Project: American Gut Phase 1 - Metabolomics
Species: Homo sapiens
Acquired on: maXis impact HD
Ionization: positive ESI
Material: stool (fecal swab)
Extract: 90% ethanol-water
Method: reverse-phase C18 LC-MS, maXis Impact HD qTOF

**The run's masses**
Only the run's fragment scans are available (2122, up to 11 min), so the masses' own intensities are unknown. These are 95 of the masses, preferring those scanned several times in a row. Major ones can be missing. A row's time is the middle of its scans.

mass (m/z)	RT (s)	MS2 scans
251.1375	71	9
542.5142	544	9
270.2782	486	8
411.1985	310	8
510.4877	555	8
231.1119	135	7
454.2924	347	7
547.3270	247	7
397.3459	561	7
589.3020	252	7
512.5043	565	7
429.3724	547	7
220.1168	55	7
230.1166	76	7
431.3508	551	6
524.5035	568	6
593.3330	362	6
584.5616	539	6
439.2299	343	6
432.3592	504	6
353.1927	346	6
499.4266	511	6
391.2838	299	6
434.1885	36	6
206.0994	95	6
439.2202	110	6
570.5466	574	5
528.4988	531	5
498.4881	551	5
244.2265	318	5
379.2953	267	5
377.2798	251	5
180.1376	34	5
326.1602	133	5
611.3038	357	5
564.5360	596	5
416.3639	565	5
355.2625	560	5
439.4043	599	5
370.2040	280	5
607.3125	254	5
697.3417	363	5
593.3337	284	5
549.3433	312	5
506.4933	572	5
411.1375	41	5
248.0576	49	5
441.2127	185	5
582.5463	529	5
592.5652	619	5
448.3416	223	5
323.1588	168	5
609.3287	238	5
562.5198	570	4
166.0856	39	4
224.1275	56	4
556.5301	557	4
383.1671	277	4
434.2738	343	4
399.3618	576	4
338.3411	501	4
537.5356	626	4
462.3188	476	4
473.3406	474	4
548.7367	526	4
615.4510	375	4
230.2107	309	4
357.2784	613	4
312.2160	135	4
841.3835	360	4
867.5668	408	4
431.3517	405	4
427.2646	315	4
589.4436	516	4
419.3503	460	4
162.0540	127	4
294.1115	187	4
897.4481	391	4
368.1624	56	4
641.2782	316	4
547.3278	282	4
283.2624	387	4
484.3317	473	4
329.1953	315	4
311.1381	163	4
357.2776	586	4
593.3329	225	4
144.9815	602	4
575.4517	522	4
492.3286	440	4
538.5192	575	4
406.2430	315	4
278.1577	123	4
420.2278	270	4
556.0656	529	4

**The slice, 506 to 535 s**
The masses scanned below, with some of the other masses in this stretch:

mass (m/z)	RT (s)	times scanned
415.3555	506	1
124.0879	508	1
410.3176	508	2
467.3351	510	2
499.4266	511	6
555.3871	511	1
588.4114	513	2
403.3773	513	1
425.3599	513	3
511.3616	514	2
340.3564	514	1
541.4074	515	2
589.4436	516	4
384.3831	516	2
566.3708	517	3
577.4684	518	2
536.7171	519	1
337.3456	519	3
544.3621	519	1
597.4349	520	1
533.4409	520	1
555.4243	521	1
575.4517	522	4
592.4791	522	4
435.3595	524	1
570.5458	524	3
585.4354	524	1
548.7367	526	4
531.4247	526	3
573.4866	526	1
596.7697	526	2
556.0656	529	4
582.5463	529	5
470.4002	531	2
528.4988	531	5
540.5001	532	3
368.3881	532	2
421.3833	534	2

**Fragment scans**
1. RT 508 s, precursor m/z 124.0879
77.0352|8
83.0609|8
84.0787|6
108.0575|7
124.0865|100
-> Best ion formula, uncertain: C6H10N3+. A better scan would help confirm this.

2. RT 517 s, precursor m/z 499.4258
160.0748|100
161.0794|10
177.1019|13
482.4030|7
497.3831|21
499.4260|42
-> C32H54N2O2, seen as [M+H]+. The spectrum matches N-behenoyl-5-hydroxytryptamide, CCCCCCCCCCCCCCCCCCCCCC(=O)NCCc1c[nH]c2ccc(O)cc12 (MSI level 2). Chain, branch and double-bond positions are not determined. (Organoheterocyclic compounds > Indoles and derivatives).
Annotated peaks:
160.0748 = C10H10NO+
177.1019 = C10H13N2O+
499.4260 = precursor

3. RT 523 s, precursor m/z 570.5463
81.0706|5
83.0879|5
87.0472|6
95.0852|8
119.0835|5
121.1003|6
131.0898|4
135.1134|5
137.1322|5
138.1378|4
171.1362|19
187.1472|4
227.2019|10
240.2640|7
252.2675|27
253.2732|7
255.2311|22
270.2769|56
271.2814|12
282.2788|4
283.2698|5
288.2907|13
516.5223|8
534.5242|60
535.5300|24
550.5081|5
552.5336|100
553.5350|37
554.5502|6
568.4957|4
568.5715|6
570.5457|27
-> C35H72NO4+; most likely C35H71NO4 as [M+H]+. No structure assigned. Confidence 0.92. Likely class: Sphingolipids.
Annotated peaks:
81.0706 = C6H9+
95.0852 = C7H11+
121.1003 = C9H13+
137.1322 = C10H17+
171.1362 = C10H19O2+
187.1472 = C14H19+
252.2675 = C17H34N+
255.2311 = C16H31O2+
270.2769 = C17H36NO+
282.2788 = C18H36NO+
288.2907 = C17H38NO2+
534.5242 = C35H68NO2+
552.5336 = C35H70NO3+
570.5457 = precursor

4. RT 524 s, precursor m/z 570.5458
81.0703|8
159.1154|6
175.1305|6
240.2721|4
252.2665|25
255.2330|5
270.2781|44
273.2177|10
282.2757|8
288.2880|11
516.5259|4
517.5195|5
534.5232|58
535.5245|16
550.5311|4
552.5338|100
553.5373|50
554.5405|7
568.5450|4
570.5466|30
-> C35H72NO4+; most likely C35H71NO4 as [M+H]+. No structure assigned. Confidence 0.94.
Annotated peaks:
81.0703 = C6H9+
159.1154 = C12H15+
252.2665 = C17H34N+
255.2330 = C16H31O2+
270.2781 = C17H36NO+
288.2880 = C17H38NO2+
534.5232 = C35H68NO2+
552.5338 = C35H70NO3+
570.5466 = precursor

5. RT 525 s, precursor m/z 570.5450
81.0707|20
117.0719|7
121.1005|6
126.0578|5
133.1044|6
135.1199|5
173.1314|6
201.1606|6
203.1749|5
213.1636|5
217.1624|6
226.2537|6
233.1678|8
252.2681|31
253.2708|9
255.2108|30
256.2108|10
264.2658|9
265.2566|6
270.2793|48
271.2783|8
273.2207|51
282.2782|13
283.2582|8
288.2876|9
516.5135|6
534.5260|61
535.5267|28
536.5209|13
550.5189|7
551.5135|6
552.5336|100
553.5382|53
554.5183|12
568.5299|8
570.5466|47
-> C35H72NO4+; most likely C35H71NO4 as [M+H]+. No structure assigned. Confidence 0.99. Likely class: Sphingolipids.
Annotated peaks:
81.0707 = C6H9+
121.1005 = C9H13+
173.1314 = C13H17+
213.1636 = C16H21+
226.2537 = C15H32N+
252.2681 = C17H34N+
255.2108 = C19H27+
264.2658 = C18H34N+
270.2793 = C17H36NO+
273.2207 = C19H29O+
282.2782 = C18H36NO+
288.2876 = C17H38NO2+
516.5135 = C35H66NO+
534.5260 = C35H68NO2+
552.5336 = C35H70NO3+
570.5466 = precursor

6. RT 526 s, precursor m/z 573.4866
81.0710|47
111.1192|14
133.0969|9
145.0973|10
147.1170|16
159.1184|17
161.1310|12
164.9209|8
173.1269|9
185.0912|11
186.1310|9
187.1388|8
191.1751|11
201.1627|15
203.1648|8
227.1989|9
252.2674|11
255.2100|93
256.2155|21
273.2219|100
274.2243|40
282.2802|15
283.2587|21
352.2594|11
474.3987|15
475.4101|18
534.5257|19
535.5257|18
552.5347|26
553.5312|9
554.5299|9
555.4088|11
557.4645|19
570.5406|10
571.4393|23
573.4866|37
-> Best ion formula, uncertain: C37H65O4+.

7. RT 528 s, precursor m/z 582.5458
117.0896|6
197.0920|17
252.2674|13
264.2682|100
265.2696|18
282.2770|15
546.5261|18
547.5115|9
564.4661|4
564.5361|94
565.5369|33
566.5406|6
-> C36H72NO4+; most likely C36H71NO4 as [M+H]+. No structure assigned. Confidence 0.97. Likely class: Sphingolipids.
Annotated peaks:
117.0896 = C6H13O2+
252.2674 = C17H34N+
264.2682 = C18H34N+
282.2770 = C18H36NO+
546.5261 = C36H68NO2+
564.5361 = C36H70NO3+

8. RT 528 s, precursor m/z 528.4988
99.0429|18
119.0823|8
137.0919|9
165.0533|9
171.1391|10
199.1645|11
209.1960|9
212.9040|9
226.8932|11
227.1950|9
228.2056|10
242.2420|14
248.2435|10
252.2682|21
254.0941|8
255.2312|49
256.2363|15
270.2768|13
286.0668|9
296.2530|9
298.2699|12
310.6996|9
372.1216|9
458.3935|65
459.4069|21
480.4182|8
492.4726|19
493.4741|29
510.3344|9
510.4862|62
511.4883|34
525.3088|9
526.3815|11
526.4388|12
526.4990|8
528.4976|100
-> Best ion formula, uncertain: C32H66NO4+.

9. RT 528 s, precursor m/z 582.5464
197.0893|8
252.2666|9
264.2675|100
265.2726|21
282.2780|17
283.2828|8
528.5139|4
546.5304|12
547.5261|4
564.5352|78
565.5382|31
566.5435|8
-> C36H72NO4+; most likely C36H71NO4 as [M+H]+. No structure assigned. Confidence 1.00. Likely class: Sphingolipids.
Annotated peaks:
252.2666 = C17H34N+
264.2675 = C18H34N+
282.2780 = C18H36NO+
528.5139 = C36H66NO+
564.5352 = C36H70NO3+

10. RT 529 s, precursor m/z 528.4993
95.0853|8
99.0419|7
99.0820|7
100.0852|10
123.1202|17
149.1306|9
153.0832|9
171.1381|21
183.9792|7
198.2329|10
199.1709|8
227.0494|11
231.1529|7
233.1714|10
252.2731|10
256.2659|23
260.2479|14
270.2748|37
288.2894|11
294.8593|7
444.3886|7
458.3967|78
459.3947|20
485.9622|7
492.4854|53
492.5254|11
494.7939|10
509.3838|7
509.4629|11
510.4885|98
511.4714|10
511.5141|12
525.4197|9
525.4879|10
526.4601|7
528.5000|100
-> Best ion formula, uncertain: C32H66NO4+.

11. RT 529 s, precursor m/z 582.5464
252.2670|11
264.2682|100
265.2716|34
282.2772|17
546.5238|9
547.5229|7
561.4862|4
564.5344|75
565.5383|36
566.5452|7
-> C36H72NO4+; most likely C36H71NO4 as [M+H]+. No structure assigned. Confidence 0.99. Likely class: Sphingolipids.
Annotated peaks:
252.2670 = C17H34N+
264.2682 = C18H34N+
282.2772 = C18H36NO+
546.5238 = C36H68NO2+
564.5344 = C36H70NO3+

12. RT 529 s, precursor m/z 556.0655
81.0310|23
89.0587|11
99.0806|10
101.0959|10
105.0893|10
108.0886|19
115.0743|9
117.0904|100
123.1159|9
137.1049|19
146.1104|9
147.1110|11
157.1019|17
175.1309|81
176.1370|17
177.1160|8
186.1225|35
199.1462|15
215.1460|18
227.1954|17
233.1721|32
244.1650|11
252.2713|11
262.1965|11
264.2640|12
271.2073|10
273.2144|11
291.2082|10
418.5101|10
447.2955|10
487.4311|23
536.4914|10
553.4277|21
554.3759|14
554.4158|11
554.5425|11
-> By mass alone: 157.1019 C12H13+, 147.1110 C6H15N2O2+, 105.0893 C5H13O2+, 89.0587 C4H9O2+.

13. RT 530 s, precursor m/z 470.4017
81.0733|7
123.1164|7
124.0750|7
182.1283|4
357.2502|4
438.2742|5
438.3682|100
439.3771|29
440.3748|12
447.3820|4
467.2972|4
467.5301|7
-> By mass alone: 123.1164 C9H15+. Ranked ion formulas (unconfirmed): C31H52NO2+, score 0.26.

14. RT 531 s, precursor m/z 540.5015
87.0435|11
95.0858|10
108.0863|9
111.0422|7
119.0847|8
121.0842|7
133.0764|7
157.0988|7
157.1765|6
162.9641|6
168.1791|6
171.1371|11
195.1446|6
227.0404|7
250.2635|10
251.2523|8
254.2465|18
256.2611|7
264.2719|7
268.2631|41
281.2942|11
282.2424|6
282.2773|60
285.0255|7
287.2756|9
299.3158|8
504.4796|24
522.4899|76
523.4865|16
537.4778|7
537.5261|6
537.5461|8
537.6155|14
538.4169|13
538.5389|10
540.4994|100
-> Best ion formula, uncertain: C33H66NO4+. Confidence 0.57.
Annotated peaks:
87.0435 = C4H7O2+
95.0858 = C7H11+
119.0847 = C9H11+
171.1371 = C10H19O2+
254.2465 = C16H32NO+
256.2611 = C16H34NO+
268.2631 = C17H34NO+
282.2424 = C17H32NO2+
282.2773 = C18H36NO+
504.4796 = C33H62NO2+
522.4899 = C33H64NO3+
540.4994 = precursor

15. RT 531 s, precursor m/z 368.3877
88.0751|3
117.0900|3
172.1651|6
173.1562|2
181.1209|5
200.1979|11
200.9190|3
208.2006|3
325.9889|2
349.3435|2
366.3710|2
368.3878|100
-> Best ion formula, uncertain: C24H50NO+.

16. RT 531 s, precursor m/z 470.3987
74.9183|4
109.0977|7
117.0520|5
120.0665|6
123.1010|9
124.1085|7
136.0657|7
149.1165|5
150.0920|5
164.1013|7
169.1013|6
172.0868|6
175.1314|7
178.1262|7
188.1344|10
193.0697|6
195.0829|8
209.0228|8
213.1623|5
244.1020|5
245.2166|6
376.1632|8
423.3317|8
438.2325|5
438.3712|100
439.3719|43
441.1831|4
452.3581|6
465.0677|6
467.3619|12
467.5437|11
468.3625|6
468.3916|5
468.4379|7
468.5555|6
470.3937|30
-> Best ion formula, uncertain: C31H52NO2+. Confidence 0.59.
Annotated peaks:
150.0920 = C9H12NO+
169.1013 = C13H13+
213.1623 = C16H21+
438.3712 = C30H48NO+
470.3937 = precursor

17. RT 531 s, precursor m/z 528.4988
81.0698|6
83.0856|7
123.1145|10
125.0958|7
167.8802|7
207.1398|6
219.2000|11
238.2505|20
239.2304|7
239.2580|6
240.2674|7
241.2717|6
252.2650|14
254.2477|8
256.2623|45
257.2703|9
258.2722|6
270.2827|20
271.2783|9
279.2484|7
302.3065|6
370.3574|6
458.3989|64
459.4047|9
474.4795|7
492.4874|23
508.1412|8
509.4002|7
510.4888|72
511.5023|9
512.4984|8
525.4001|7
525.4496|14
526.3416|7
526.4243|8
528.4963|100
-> Probably Cer 32:0;O3, C32H65NO4, as [M+H]+.

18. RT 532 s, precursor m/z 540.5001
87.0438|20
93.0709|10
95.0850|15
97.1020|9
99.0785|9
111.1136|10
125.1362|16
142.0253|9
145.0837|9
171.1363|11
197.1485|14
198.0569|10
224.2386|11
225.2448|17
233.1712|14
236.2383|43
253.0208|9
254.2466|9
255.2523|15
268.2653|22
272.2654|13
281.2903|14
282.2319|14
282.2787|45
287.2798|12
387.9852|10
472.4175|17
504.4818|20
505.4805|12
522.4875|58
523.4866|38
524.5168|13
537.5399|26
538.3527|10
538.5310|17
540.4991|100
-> Best ion formula, uncertain: C33H66NO4+.

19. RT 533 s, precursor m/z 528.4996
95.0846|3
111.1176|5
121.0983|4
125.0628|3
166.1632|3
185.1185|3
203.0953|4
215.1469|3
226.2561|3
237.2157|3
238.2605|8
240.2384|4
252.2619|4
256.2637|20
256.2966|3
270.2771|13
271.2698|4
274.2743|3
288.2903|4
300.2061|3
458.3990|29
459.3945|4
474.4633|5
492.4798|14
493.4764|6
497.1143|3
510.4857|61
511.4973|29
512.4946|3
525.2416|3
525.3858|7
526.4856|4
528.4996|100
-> C32H66NO4+; most likely C32H65NO4 as [M+H]+. No structure assigned. Confidence 0.77.
Annotated peaks:
95.0846 = C7H11+
111.1176 = C8H15+
256.2637 = C16H34NO+
270.2771 = C17H36NO+
274.2743 = C16H36NO2+
288.2903 = C17H38NO2+
474.4633 = C32H60NO+
492.4798 = C32H62NO2+
510.4857 = C32H64NO3+
528.4996 = precursor

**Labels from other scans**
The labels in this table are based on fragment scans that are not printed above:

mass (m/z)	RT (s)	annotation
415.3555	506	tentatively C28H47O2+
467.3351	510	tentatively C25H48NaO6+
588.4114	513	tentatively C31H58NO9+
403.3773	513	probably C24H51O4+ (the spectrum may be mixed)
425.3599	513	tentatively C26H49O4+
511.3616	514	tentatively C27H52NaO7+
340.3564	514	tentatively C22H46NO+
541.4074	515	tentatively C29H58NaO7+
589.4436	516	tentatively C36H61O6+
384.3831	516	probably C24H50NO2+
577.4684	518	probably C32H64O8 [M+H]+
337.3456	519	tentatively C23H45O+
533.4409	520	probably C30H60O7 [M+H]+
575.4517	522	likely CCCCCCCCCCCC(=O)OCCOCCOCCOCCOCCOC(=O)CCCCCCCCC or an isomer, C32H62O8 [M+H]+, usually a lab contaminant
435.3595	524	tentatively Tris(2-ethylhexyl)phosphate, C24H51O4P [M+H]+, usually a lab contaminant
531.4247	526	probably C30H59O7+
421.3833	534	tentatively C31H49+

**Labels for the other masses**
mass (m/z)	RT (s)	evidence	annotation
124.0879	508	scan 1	tentatively C6H10N3+
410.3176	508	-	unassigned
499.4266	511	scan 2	putatively N-behenoyl-5-hydroxytryptamide or an isomer, C32H54N2O2 [M+H]+
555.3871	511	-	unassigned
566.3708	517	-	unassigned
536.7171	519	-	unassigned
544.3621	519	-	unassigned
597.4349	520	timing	probably [M+Na]+ of the molecule that gives 575.4517 (C32H62O8), usually a lab contaminant
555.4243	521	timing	probably [M+Na]+ of the molecule that gives 533.4409 (C30H60O7)
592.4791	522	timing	probably [M+NH4]+ of the molecule that gives 575.4517 (C32H62O8), usually a lab contaminant
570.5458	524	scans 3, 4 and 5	probably C35H71NO4 [M+H]+
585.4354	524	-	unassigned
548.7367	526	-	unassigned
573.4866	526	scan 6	tentatively C37H65O4+
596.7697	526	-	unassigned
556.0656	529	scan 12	unassigned
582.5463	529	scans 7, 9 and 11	probably C36H71NO4 [M+H]+
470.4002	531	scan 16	tentatively C31H52NO2+
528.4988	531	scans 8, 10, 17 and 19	likely Cer 32:0;O3, C32H65NO4 [M+H]+
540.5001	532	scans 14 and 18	tentatively C33H66NO4+
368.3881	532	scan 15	tentatively C24H50NO+

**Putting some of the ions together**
- At 520 s, 2 masses probably come from one molecule, C30H60O7: 533.4409 [M+H]+ and 555.4243 [M+Na]+.
- At 522 s, 3 masses probably come from one molecule, likely CCCCCCCCCCCC(=O)OCCOCCOCCOCCOCCOC(=O)CCCCCCCCC or an isomer (C32H62O8), usually a lab contaminant: 575.4517 [M+H]+, 597.4349 [M+Na]+ and 592.4791 [M+NH4]+.